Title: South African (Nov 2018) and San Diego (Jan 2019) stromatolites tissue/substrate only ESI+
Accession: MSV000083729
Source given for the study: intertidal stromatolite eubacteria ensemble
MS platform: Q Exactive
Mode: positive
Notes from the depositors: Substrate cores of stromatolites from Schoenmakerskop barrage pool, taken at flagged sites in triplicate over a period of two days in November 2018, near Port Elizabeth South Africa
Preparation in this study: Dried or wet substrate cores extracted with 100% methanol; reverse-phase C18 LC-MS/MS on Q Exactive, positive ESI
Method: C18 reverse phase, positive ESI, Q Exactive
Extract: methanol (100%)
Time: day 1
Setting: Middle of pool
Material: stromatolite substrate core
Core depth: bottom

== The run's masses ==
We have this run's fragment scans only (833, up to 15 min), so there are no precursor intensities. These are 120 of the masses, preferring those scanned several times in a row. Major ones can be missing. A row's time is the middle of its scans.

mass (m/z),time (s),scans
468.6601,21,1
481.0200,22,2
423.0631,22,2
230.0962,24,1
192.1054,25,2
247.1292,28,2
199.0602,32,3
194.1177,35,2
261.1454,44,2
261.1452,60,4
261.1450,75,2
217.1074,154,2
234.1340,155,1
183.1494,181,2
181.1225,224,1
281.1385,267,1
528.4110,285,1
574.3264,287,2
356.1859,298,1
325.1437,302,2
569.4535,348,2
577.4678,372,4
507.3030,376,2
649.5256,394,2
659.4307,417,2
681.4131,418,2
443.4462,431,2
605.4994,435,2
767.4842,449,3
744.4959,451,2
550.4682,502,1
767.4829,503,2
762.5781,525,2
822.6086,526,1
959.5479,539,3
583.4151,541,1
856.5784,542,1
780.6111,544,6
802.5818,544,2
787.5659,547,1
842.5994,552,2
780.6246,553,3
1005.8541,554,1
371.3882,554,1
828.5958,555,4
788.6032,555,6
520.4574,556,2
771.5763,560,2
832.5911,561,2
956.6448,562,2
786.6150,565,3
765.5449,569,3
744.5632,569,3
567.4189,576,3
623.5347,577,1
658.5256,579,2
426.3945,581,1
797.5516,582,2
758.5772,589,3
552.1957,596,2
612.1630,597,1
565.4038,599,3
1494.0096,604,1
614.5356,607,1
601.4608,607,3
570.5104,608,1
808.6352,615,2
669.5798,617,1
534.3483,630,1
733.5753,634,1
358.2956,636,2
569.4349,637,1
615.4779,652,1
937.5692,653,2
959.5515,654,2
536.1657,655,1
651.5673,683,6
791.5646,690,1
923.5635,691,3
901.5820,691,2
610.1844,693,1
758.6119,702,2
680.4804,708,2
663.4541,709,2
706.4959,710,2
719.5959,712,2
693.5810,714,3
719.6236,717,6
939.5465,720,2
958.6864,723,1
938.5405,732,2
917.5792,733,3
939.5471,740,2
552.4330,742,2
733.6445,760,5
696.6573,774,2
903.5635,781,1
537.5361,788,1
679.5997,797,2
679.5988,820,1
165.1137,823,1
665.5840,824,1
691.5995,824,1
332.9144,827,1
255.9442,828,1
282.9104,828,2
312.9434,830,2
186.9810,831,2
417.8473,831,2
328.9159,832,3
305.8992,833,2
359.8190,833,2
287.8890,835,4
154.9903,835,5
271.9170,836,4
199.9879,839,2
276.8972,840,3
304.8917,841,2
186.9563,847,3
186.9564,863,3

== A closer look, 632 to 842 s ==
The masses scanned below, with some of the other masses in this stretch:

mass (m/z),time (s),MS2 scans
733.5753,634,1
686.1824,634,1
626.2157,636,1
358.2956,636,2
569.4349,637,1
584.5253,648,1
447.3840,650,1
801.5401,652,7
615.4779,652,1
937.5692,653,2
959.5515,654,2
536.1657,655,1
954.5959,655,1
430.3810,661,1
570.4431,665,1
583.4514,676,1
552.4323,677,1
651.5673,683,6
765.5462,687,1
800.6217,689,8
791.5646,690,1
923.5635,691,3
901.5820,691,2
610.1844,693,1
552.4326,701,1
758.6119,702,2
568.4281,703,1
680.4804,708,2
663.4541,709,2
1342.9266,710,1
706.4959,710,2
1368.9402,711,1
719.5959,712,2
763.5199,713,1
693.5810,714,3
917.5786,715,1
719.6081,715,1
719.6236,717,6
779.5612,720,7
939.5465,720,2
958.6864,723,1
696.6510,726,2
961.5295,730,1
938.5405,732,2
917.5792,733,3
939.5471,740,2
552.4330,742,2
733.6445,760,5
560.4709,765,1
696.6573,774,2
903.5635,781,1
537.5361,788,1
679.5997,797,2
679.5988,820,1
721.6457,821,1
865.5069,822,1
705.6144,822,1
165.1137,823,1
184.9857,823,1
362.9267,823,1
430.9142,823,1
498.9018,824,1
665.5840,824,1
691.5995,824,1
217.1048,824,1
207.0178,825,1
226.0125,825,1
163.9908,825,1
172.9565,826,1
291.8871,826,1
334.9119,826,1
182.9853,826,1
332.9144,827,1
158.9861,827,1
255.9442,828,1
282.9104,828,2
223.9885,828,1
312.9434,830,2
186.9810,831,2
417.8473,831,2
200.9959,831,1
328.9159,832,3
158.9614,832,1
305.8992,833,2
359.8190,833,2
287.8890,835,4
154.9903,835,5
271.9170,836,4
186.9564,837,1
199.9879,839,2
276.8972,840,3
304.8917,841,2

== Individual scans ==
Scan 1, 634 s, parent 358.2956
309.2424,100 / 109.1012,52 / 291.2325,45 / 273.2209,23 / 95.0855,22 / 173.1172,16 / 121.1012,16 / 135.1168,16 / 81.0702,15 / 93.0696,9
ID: Likely formula C20H36O4 ([M+NH4]+, ion C20H40NO4+). Confidence 0.86.
Peaks:
  81.0702: C6H9+
  93.0696: C7H9+
  95.0855: C7H11+
  109.1012: C8H13+
  121.1012: C9H13+
  135.1168: C10H15+
  173.1172: C9H17O3+
  273.2209: C19H29O+
  291.2325: C19H31O2+
  309.2424: C19H33O3+

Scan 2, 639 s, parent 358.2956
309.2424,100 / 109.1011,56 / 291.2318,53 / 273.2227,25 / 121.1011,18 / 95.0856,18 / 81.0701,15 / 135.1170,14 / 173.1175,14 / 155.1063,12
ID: Ion formula C20H40NO4+; adduct and structure open. Confidence 0.93.
Peaks:
  81.0701: C6H9+
  95.0856: C7H11+
  109.1011: C8H13+
  121.1011: C9H13+
  135.1170: C10H15+
  155.1063: C9H15O2+
  173.1175: C9H17O3+
  273.2227: C19H29O+
  291.2318: C19H31O2+
  309.2424: C19H33O3+

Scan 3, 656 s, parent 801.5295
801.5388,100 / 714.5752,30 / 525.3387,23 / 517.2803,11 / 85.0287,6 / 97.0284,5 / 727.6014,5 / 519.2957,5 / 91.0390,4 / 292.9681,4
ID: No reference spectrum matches. No confident formula. Fragments with one fitting formula: 97.0284 C5H5O2+, 91.0390 C3H7O3+, 85.0287 C4H5O2+.

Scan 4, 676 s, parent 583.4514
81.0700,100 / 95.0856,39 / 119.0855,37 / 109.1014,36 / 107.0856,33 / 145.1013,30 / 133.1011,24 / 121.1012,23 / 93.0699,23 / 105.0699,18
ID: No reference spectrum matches. Tentative formulas, best first: C41H59O2+ 0.88. Under C41H59O2+: fragment formulas: 145.1013 C11H13+, 133.1011 C10H13+, 121.1012 C9H13+, 119.0855 C9H11+, 109.1014 C8H13+, 107.0856 C8H11+, 105.0699 C8H9+, 95.0856 C7H11+, 93.0699 C7H9+, 81.0700 C6H9+.

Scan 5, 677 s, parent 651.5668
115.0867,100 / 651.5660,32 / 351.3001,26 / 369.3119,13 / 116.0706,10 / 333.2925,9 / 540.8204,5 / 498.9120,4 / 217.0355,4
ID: Likely formula C39H74N2O5 ([M+H]+, ion C39H75N2O5+). Confidence 0.95.
Candidates for C39H74N2O5 [M+H]+, with the chance of each:
  9% CCCCCCCCC=CCCCCCCCC(=O)OC(CCCCCCCCCCCCC)CC(=O)NC(CCCN)C(=O)O (in silico)
  7% CCCCCCCCC=CCCCCCCCC(=O)OC(CCCCCCCC)CCCCCCC(=O)NC(CCCN)C(=O)O
  84% something else
Peaks:
  115.0867: C5H11N2O+
  116.0706: C5H10NO2+
  351.3001: C21H39N2O2+
  369.3119: C21H41N2O3+
  651.5660: C39H75N2O5+ (precursor)

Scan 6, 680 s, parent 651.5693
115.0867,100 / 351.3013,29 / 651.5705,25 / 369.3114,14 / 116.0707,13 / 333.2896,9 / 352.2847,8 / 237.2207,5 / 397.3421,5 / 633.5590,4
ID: Likely formula C39H74N2O5 ([M+H]+, ion C39H75N2O5+). Confidence 0.97.
Candidates for C39H74N2O5 [M+H]+, with the chance of each:
  9% CCCCCCCCC=CCCCCCCCC(=O)OC(CCCCCCCCCCCCC)CC(=O)NC(CCCN)C(=O)O (in silico)
  7% CCCCCCCCC=CCCCCCCCC(=O)OC(CCCCCCCC)CCCCCCC(=O)NC(CCCN)C(=O)O
  84% something else
Peaks:
  115.0867: C5H11N2O+
  116.0707: C5H10NO2+
  237.2207: C16H29O+
  333.2896: C21H37N2O+
  351.3013: C21H39N2O2+
  352.2847: C21H38NO3+
  369.3114: C21H41N2O3+
  397.3421: C23H45N2O3+
  633.5590: C39H73N2O4+ (loss of H2O)
  651.5705: C39H75N2O5+ (precursor)

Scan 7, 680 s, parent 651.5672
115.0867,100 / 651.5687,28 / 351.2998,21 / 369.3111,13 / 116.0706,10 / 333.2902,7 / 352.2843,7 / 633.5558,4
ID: Likely formula C39H74N2O5 ([M+H]+, ion C39H75N2O5+). Confidence 0.96. Likely class: Carboxylic acids and derivatives.
Candidates for C39H74N2O5 [M+H]+, with the chance of each:
  9% CCCCCCCCC=CCCCCCCCC(=O)OC(CCCCCCCCCCCCC)CC(=O)NC(CCCN)C(=O)O (in silico)
  7% CCCCCCCCC=CCCCCCCCC(=O)OC(CCCCCCCC)CCCCCCC(=O)NC(CCCN)C(=O)O
  84% something else
Peaks:
  115.0867: C5H11N2O+
  116.0706: C5H10NO2+
  333.2902: C21H37N2O+
  351.2998: C21H39N2O2+
  352.2843: C21H38NO3+
  369.3111: C21H41N2O3+
  633.5558: C39H73N2O4+ (loss of H2O)
  651.5687: C39H75N2O5+ (precursor)

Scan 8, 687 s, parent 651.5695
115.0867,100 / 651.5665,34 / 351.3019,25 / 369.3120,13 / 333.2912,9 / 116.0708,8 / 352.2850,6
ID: Likely formula C39H74N2O5 ([M+H]+, ion C39H75N2O5+). Confidence 0.97.
Candidates for C39H74N2O5 [M+H]+, with the chance of each:
  9% CCCCCCCCC=CCCCCCCCC(=O)OC(CCCCCCCCCCCCC)CC(=O)NC(CCCN)C(=O)O (in silico)
  7% CCCCCCCCC=CCCCCCCCC(=O)OC(CCCCCCCC)CCCCCCC(=O)NC(CCCN)C(=O)O
  84% something else
Peaks:
  115.0867: C5H11N2O+
  116.0708: C5H10NO2+
  333.2912: C21H37N2O+
  351.3019: C21H39N2O2+
  352.2850: C21H38NO3+
  369.3120: C21H41N2O3+
  651.5665: C39H75N2O5+ (precursor)

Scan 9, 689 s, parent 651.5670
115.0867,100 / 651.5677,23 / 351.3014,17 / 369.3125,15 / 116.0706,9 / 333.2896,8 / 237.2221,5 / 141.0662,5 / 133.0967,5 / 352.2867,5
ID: Likely formula C39H74N2O5 ([M+H]+, ion C39H75N2O5+). Confidence 0.97.
Candidates for C39H74N2O5 [M+H]+, with the chance of each:
  9% CCCCCCCCC=CCCCCCCCC(=O)OC(CCCCCCCCCCCCC)CC(=O)NC(CCCN)C(=O)O (in silico)
  7% CCCCCCCCC=CCCCCCCCC(=O)OC(CCCCCCCC)CCCCCCC(=O)NC(CCCN)C(=O)O
  84% something else
Peaks:
  115.0867: C5H11N2O+
  116.0706: C5H10NO2+
  133.0967: C5H13N2O2+
  141.0662: C6H9N2O2+
  237.2221: C16H29O+
  333.2896: C21H37N2O+
  351.3014: C21H39N2O2+
  369.3125: C21H41N2O3+
  651.5677: C39H75N2O5+ (precursor)

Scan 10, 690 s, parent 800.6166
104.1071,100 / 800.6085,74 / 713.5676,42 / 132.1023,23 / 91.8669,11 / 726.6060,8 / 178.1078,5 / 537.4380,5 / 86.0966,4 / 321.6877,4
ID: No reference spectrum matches. No confident formula. Fragments with one fitting formula: 132.1023 C6H14NO2+, 104.1071 C5H14NO+. Commonly read as 104.1071 (choline), though other structures fit.

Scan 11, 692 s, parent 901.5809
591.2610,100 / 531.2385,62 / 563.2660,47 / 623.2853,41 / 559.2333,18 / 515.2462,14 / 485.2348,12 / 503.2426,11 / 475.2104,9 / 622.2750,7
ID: Likely formula C56H76N4O6 ([M+H]+, ion C56H77N4O6+). Confidence 0.93.
Peaks:
  531.2385: C33H31N4O3+
  559.2333: C34H31N4O4+
  563.2660: C34H35N4O4+
  591.2610: C35H35N4O5+
  623.2853: C36H39N4O6+

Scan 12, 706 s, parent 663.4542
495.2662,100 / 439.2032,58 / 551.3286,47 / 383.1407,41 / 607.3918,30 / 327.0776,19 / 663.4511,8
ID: Putatively Tris(2,4-di-tert-butylphenyl)phosphate (C42H63O4P, [M+H]+): CC(C)(C)c1ccc(OP(=O)(Oc2ccc(C(C)(C)C)cc2C(C)(C)C)Oc2ccc(C(C)(C)C)cc2C(C)(C)C)c(C(C)(C)C)c1 Stereochemistry is not determined.
Peaks:
  383.1407: C22H24O4P+
  439.2032: C26H32O4P+
  495.2662: C30H40O4P+
  551.3286: C34H48O4P+
  607.3918: C38H56O4P+ (loss of C4H8)
  663.4511: C42H64O4P+ (precursor)

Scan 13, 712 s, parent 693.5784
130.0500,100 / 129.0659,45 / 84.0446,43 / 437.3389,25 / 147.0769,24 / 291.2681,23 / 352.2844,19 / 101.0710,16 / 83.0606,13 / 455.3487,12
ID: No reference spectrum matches. No confident formula. Fragments with one fitting formula: 147.0769 C5H11N2O3+, 130.0500 C5H8NO3+, 129.0659 C5H9N2O2+, 101.0710 C4H9N2O+, 84.0446 C4H6NO+, 83.0606 C4H7N2+. Commonly read as 84.0446 (glutamate or glutamine fragment), though other structures fit.

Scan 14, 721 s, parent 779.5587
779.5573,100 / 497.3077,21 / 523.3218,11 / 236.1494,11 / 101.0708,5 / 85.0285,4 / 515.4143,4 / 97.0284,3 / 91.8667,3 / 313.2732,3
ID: Best ion formula, uncertain: C43H81NaO8P+. This scan alone may not settle the call.

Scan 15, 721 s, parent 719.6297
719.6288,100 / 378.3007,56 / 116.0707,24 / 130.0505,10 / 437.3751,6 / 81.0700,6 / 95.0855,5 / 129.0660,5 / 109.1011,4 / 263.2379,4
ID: Best ion formula, uncertain: C44H83N2O5+. Confidence 0.52.
Peaks:
  81.0700: C6H9+
  95.0855: C7H11+
  109.1011: C8H13+
  116.0707: C5H10NO2+
  129.0660: C5H9N2O2+
  130.0505: C5H8NO3+
  263.2379: C18H31O+
  378.3007: C23H40NO3+
  437.3751: C26H49N2O3+
  719.6288: C44H83N2O5+ (precursor)

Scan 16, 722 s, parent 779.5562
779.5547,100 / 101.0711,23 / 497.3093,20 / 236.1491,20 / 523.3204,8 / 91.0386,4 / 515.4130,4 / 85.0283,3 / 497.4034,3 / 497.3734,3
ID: Tentatively the lipid PS 34:1 (C40H76NO10P, [M+NH4]+). Confidence 0.53.
Peaks:
  85.0283: C4H5O2+
  91.0386: C3H7O3+
  101.0711: C4H9N2O+
  236.1491: C10H22NO5+
  779.5547: C40H80N2O10P+ (precursor)

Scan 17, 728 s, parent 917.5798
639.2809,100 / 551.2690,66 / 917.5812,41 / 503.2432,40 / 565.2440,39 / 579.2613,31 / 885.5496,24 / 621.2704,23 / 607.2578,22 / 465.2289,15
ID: Best ion formula, uncertain: C56H77N4O7+. Confidence 0.54.
Candidates for C56H76N4O7 [M+H]+, with the chance of each:
  27% C=Cc1c(C)c2cc3nc(c4c5nc(cc6[nH]c(cc1[nH]2)c(C)c6CC)C(C)=C5C(=O)OC4(OC)C(=O)OC)C(CCC(=O)OCC=C(C)CCCC(C)CCCC(C)CCCC(C)C)C3C
  4% C=Cc1c2[nH]c(c1C)C=C1N=C(C(=C(O)C(=O)OC)C3=NC(=CC4=NC(=C2)C(C)=C4CC)C(C)=C3C(=O)OC)C(CCC(=O)OCC=C(C)CCCC(C)CCCC(C)CCCC(C)C)C1C
  69% something else
Peaks:
  551.2690: C35H37NO5+•
  565.2440: C33H33N4O5+
  579.2613: C34H35N4O5+
  607.2578: C35H35N4O6+
  621.2704: C36H37N4O6+
  639.2809: C36H39N4O7+
  885.5496: C55H73N4O6+ (loss of CH4O)
  917.5812: C56H77N4O7+ (precursor)

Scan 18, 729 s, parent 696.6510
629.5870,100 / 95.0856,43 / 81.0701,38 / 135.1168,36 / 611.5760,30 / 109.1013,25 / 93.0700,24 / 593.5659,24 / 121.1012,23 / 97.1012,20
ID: Likely formula C43H82O5 ([M+NH4]+, ion C43H86NO5+). Confidence 0.77.
Peaks:
  81.0701: C6H9+
  93.0700: C7H9+
  95.0856: C7H11+
  97.1012: C7H13+
  109.1013: C8H13+
  121.1012: C9H13+
  135.1168: C10H15+
  593.5659: C42H73O+
  611.5760: C42H75O2+
  629.5870: C42H77O3+

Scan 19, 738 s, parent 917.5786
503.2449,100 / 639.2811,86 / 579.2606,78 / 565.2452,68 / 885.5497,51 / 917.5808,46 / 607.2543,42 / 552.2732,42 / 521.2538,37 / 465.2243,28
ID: Best ion formula, uncertain: C56H77N4O7+. Confidence 0.54.
Candidates for C56H76N4O7 [M+H]+, with the chance of each:
  27% C=Cc1c(C)c2cc3nc(c4c5nc(cc6[nH]c(cc1[nH]2)c(C)c6CC)C(C)=C5C(=O)OC4(OC)C(=O)OC)C(CCC(=O)OCC=C(C)CCCC(C)CCCC(C)CCCC(C)C)C3C
  4% C=Cc1c2[nH]c(c1C)C=C1N=C(C(=C(O)C(=O)OC)C3=NC(=CC4=NC(=C2)C(C)=C4CC)C(C)=C3C(=O)OC)C(CCC(=O)OCC=C(C)CCCC(C)CCCC(C)CCCC(C)C)C1C
  69% something else
Peaks:
  465.2243: C26H31N3O5+•
  565.2452: C33H33N4O5+
  579.2606: C34H35N4O5+
  607.2543: C35H35N4O6+
  639.2811: C36H39N4O7+
  885.5497: C55H73N4O6+ (loss of CH4O)
  917.5808: C56H77N4O7+ (precursor)

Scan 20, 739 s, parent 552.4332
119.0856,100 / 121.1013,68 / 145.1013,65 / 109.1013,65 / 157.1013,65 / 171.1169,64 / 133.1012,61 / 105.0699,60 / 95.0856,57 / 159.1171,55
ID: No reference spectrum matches. No confident formula. Fragments with one fitting formula: 171.1169 C13H15+, 159.1171 C12H15+, 157.1013 C12H13+, 145.1013 C11H13+, 133.1012 C10H13+, 121.1013 C9H13+, 119.0856 C9H11+, 109.1013 C8H13+, 105.0699 C8H9+, 95.0856 C7H11+.

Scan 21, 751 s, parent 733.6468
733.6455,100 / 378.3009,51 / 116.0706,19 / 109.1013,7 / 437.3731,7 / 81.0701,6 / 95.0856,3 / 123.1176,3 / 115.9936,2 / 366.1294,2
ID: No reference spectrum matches. Tentative formulas, best first: C45H85N2O5+ 0.55. Under C45H85N2O5+: fragment formulas: 437.3731 C26H49N2O3+, 378.3009 C23H40NO3+, 123.1176 C9H15+, 116.0706 C5H10NO2+, 109.1013 C8H13+, 95.0856 C7H11+, 81.0701 C6H9+.

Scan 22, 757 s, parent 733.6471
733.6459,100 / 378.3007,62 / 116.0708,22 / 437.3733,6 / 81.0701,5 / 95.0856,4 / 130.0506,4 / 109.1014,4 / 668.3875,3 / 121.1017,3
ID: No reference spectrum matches. Tentative formulas, best first: C45H85N2O5+ 0.49. Fragments with one fitting formula: 130.0506 C5H8NO3+, 116.0708 C5H10NO2+, 109.1014 C8H13+, 95.0856 C7H11+, 81.0701 C6H9+.

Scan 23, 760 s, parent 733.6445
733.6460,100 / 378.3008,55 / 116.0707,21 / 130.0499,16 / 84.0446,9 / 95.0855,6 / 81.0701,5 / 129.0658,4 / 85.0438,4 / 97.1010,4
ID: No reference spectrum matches. Tentative formulas, best first: C45H85N2O5+ 0.19. Fragments with one fitting formula: 130.0499 C5H8NO3+, 129.0658 C5H9N2O2+, 116.0707 C5H10NO2+, 97.1010 C7H13+, 95.0855 C7H11+, 84.0446 C4H6NO+, 81.0701 C6H9+. Commonly read as 84.0446 (glutamate or glutamine fragment), though other structures fit.

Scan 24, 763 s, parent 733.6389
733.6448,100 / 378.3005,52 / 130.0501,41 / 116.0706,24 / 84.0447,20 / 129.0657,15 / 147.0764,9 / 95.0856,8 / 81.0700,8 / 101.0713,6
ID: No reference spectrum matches. No confident formula. Fragments with one fitting formula: 147.0764 C5H11N2O3+, 130.0501 C5H8NO3+, 129.0657 C5H9N2O2+, 116.0706 C5H10NO2+, 101.0713 C4H9N2O+, 95.0856 C7H11+, 84.0447 C4H6NO+, 81.0700 C6H9+. Commonly read as 84.0447 (glutamate or glutamine fragment), though other structures fit.

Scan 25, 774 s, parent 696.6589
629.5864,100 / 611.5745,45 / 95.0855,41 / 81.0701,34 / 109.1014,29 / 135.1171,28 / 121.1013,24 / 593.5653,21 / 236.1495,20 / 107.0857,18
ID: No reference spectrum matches. No confident formula. Fragments with one fitting formula: 135.1171 C10H15+, 121.1013 C9H13+, 109.1014 C8H13+, 107.0857 C8H11+, 95.0855 C7H11+, 81.0701 C6H9+.

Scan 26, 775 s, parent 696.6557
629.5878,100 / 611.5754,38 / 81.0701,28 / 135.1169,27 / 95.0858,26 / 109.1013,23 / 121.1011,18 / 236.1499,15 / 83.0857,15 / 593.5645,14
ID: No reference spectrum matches. No confident formula. Fragments with one fitting formula: 135.1169 C10H15+, 121.1011 C9H13+, 109.1013 C8H13+, 95.0858 C7H11+, 83.0857 C6H11+, 81.0701 C6H9+.

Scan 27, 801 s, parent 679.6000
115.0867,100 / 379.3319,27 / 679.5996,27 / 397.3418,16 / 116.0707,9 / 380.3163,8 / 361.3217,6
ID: Likely formula C41H78N2O5 ([M+H]+, ion C41H79N2O5+). Confidence 0.96.
Candidates for C41H78N2O5 [M+H]+, with the chance of each:
  10% CCCCCCCCC=CCCCCCCCC(=O)OC(CCCCCCCCCCCCCCC)CC(=O)NC(CCCN)C(=O)O (in silico)
  10% CCCCCCCCC=CCCCCCCCC(=O)OC(CCCCCCCCC)CCCCCCCC(=O)NC(CCCN)C(=O)O
  80% something else
Peaks:
  115.0867: C5H11N2O+
  116.0707: C5H10NO2+
  361.3217: C23H41N2O+
  379.3319: C23H43N2O2+
  380.3163: C23H42NO3+
  397.3418: C23H45N2O3+
  679.5996: C41H79N2O5+ (precursor)

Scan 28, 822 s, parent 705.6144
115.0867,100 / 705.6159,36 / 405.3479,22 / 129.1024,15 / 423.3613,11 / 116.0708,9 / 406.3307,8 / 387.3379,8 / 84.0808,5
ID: Likely formula C43H80N2O5 ([M+H]+, ion C43H81N2O5+). Confidence 0.96.
Candidates for C43H80N2O5 [M+H]+, with the chance of each:
  19% CCCCCCCCC=CCCCCCCCC(=O)OC(CCCCCCCC=CCCCCCCCC)CC(=O)NC(CCCN)C(=O)O (in silico)
  6% CCCCCCCCC=CCCCCCCCC(=O)OC(C=CCCCCCCCC)CCCCCCCCC(=O)NC(CCCN)C(=O)O
  75% something else
Peaks:
  84.0808: C5H10N+
  115.0867: C5H11N2O+
  116.0708: C5H10NO2+
  129.1024: C6H13N2O+
  387.3379: C25H43N2O+
  405.3479: C25H45N2O2+
  406.3307: C25H44NO3+
  705.6159: C43H81N2O5+ (precursor)

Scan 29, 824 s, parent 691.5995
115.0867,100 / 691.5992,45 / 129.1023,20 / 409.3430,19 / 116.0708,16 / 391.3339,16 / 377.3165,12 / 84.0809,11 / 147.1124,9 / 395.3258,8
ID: [M+H]+ of C42H78N2O5; a weak lead is CCCCCCCCC=CCCCCCCCC(=O)OC(C=CCCCCCCCCC)CCCCCCC(=O)NC(CCCN)C(=O)O or something close to it. Confidence 0.52.
Candidates for C42H78N2O5 [M+H]+, with the chance of each:
  39% CCCCCCCCC=CCCCCCCCC(=O)OC(C=CCCCCCCCCC)CCCCCCC(=O)NC(CCCN)C(=O)O
  5% CCCCCCCCC=CC(CCCCCCC(=O)NC(CCCN)C(=O)O)OC(=O)CCCCCCCC=CCCCCCCCCC
  56% something else
Peaks:
  84.0809: C5H10N+
  115.0867: C5H11N2O+
  116.0708: C5H10NO2+
  129.1023: C6H13N2O+
  147.1124: C6H15N2O2+
  377.3165: C23H41N2O2+
  391.3339: C24H43N2O2+
  395.3258: C23H43N2O3+
  409.3430: C24H45N2O3+
  691.5992: C42H79N2O5+ (precursor)

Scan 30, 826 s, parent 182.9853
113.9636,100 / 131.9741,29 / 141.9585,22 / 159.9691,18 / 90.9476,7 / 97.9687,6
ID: Likely inorganic or metal-containing ion. Confidence 0.80.

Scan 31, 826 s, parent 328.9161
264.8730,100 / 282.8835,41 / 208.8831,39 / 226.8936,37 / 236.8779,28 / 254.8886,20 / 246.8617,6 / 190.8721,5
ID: Likely inorganic or metal-containing ion. Confidence 0.80.

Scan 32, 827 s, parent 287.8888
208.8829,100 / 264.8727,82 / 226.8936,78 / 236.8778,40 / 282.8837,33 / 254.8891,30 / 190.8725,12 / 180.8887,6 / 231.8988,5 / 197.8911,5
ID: Likely inorganic or metal-containing ion. Confidence 0.80.

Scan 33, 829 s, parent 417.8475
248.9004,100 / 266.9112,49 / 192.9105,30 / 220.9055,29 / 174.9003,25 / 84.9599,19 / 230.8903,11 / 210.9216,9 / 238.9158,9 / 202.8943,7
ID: Likely inorganic or metal-containing ion. Confidence 0.80.

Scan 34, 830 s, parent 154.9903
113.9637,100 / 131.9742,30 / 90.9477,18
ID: Likely inorganic or metal-containing ion. Confidence 0.80.

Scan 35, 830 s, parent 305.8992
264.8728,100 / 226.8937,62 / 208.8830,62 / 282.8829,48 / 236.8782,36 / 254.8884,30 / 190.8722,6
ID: Likely inorganic or metal-containing ion. Confidence 0.80.

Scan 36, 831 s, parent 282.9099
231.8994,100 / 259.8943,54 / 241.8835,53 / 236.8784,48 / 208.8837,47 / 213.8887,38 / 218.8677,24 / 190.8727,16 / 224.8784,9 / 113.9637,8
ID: Likely inorganic or metal-containing ion. Confidence 0.80.

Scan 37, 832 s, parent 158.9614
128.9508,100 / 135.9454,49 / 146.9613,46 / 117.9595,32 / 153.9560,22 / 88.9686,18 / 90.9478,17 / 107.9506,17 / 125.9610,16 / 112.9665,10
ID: Likely salt cluster ion. Confidence 0.80.

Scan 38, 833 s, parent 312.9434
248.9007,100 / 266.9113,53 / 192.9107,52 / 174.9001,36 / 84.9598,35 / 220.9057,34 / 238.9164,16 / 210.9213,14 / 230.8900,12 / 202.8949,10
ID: Likely inorganic or metal-containing ion. Confidence 0.80.

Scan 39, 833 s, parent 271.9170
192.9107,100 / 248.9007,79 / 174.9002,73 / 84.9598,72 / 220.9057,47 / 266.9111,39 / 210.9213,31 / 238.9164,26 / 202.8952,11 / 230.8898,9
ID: Likely inorganic or metal-containing ion. Confidence 0.80.

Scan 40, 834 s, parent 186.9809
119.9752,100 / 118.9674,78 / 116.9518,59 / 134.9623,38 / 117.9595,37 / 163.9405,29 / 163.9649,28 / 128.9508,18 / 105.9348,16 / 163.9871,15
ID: Likely inorganic or metal-containing ion. Confidence 0.80.

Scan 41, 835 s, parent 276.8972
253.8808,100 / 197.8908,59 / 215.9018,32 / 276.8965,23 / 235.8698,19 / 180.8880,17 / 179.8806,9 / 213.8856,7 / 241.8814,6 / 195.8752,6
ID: Likely inorganic or metal-containing ion. Confidence 0.80.

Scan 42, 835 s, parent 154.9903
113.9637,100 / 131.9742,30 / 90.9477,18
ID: Likely inorganic or metal-containing ion. Confidence 0.80.

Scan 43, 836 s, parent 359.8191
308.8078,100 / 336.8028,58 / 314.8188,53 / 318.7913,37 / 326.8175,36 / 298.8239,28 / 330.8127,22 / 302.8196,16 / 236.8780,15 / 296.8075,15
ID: Likely inorganic or metal-containing ion. Confidence 0.80.

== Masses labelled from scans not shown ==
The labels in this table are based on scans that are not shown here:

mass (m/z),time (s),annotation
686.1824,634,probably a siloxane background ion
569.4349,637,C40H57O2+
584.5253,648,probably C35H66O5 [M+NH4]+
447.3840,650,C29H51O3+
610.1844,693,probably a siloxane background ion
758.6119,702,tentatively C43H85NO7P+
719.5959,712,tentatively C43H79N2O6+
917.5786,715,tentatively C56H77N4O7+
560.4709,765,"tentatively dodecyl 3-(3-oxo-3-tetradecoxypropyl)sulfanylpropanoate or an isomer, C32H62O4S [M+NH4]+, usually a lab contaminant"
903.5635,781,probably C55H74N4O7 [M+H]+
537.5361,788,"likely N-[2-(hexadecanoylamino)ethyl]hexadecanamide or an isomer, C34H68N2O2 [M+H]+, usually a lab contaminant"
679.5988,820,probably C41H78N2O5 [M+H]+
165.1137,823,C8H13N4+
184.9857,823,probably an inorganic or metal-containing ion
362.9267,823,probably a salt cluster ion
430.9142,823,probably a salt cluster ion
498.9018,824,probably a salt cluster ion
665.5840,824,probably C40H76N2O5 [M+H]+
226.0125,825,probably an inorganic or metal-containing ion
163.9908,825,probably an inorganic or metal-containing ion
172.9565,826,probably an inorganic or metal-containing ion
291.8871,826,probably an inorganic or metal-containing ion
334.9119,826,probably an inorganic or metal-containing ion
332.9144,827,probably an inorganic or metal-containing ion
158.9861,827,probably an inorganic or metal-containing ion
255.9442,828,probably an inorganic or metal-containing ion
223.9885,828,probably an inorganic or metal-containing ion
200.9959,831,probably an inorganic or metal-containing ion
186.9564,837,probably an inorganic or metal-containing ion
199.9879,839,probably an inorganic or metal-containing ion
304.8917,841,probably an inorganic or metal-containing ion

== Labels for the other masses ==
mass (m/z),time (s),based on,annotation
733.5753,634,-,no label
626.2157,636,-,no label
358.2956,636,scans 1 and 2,probably C20H36O4 [M+NH4]+
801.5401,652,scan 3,no label
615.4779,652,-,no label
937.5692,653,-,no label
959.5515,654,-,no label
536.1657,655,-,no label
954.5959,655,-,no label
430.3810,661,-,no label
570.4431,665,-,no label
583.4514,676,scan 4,no label
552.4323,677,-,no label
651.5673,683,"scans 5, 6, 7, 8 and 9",probably C39H74N2O5 [M+H]+
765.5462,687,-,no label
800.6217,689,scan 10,no label
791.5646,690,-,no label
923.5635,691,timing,probably [M+Na]+ of the molecule that gives 901.5820 (C56H76N4O6)
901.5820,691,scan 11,probably C56H76N4O6 [M+H]+
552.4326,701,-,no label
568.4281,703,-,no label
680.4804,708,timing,"probably [M+NH4]+ of the molecule that gives 663.4541 (putatively Tris(2,4-di-tert-butylphenyl)phosphate), usually a lab contaminant"
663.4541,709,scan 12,"putatively Tris(2,4-di-tert-butylphenyl)phosphate, C42H63O4P [M+H]+, usually a lab contaminant"
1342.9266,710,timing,"probably [2M+NH4]+ of the molecule that gives 663.4541 (putatively Tris(2,4-di-tert-butylphenyl)phosphate), usually a lab contaminant"
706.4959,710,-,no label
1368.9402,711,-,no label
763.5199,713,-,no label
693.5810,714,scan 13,no label
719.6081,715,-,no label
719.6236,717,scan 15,tentatively C44H83N2O5+
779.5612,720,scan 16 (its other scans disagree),"tentatively PS 34:1, C40H76NO10P [M+NH4]+"
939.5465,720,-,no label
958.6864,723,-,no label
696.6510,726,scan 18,probably C43H82O5 [M+NH4]+
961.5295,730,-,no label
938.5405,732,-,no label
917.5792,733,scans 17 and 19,tentatively C56H77N4O7+
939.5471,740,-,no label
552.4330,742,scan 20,no label
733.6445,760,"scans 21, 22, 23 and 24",no label
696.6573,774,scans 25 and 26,no label
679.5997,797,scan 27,probably C41H78N2O5 [M+H]+
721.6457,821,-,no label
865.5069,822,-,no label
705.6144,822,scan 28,probably C43H80N2O5 [M+H]+
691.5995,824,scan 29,"tentatively CCCCCCCCC=CCCCCCCCC(=O)OC(C=CCCCCCCCCC)CCCCCCC(=O)NC(CCCN)C(=O)O or an isomer, C42H78N2O5 [M+H]+"
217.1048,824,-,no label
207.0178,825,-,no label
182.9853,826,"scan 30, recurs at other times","probably an inorganic or metal-containing ion (perhaps background, or a peak's tail)"
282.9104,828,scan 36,probably an inorganic or metal-containing ion
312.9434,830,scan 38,probably an inorganic or metal-containing ion
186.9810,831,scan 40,probably an inorganic or metal-containing ion
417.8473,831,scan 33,probably an inorganic or metal-containing ion
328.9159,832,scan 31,probably an inorganic or metal-containing ion
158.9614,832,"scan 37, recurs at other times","probably a salt cluster ion (perhaps background, or a peak's tail)"
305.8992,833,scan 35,probably an inorganic or metal-containing ion
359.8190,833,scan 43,probably an inorganic or metal-containing ion
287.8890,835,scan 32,probably an inorganic or metal-containing ion
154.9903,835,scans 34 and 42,probably an inorganic or metal-containing ion
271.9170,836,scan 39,probably an inorganic or metal-containing ion
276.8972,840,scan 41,probably an inorganic or metal-containing ion

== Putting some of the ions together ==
- At 691 s, 2 masses probably come from one molecule, C56H76N4O6: 901.5820 [M+H]+ and 923.5635 [M+Na]+.
- At 709 s, 3 masses probably come from one molecule, putatively Tris(2,4-di-tert-butylphenyl)phosphate (C42H63O4P), usually a lab contaminant: 663.4541 [M+H]+, 680.4804 [M+NH4]+ and 1342.9266 [2M+NH4]+.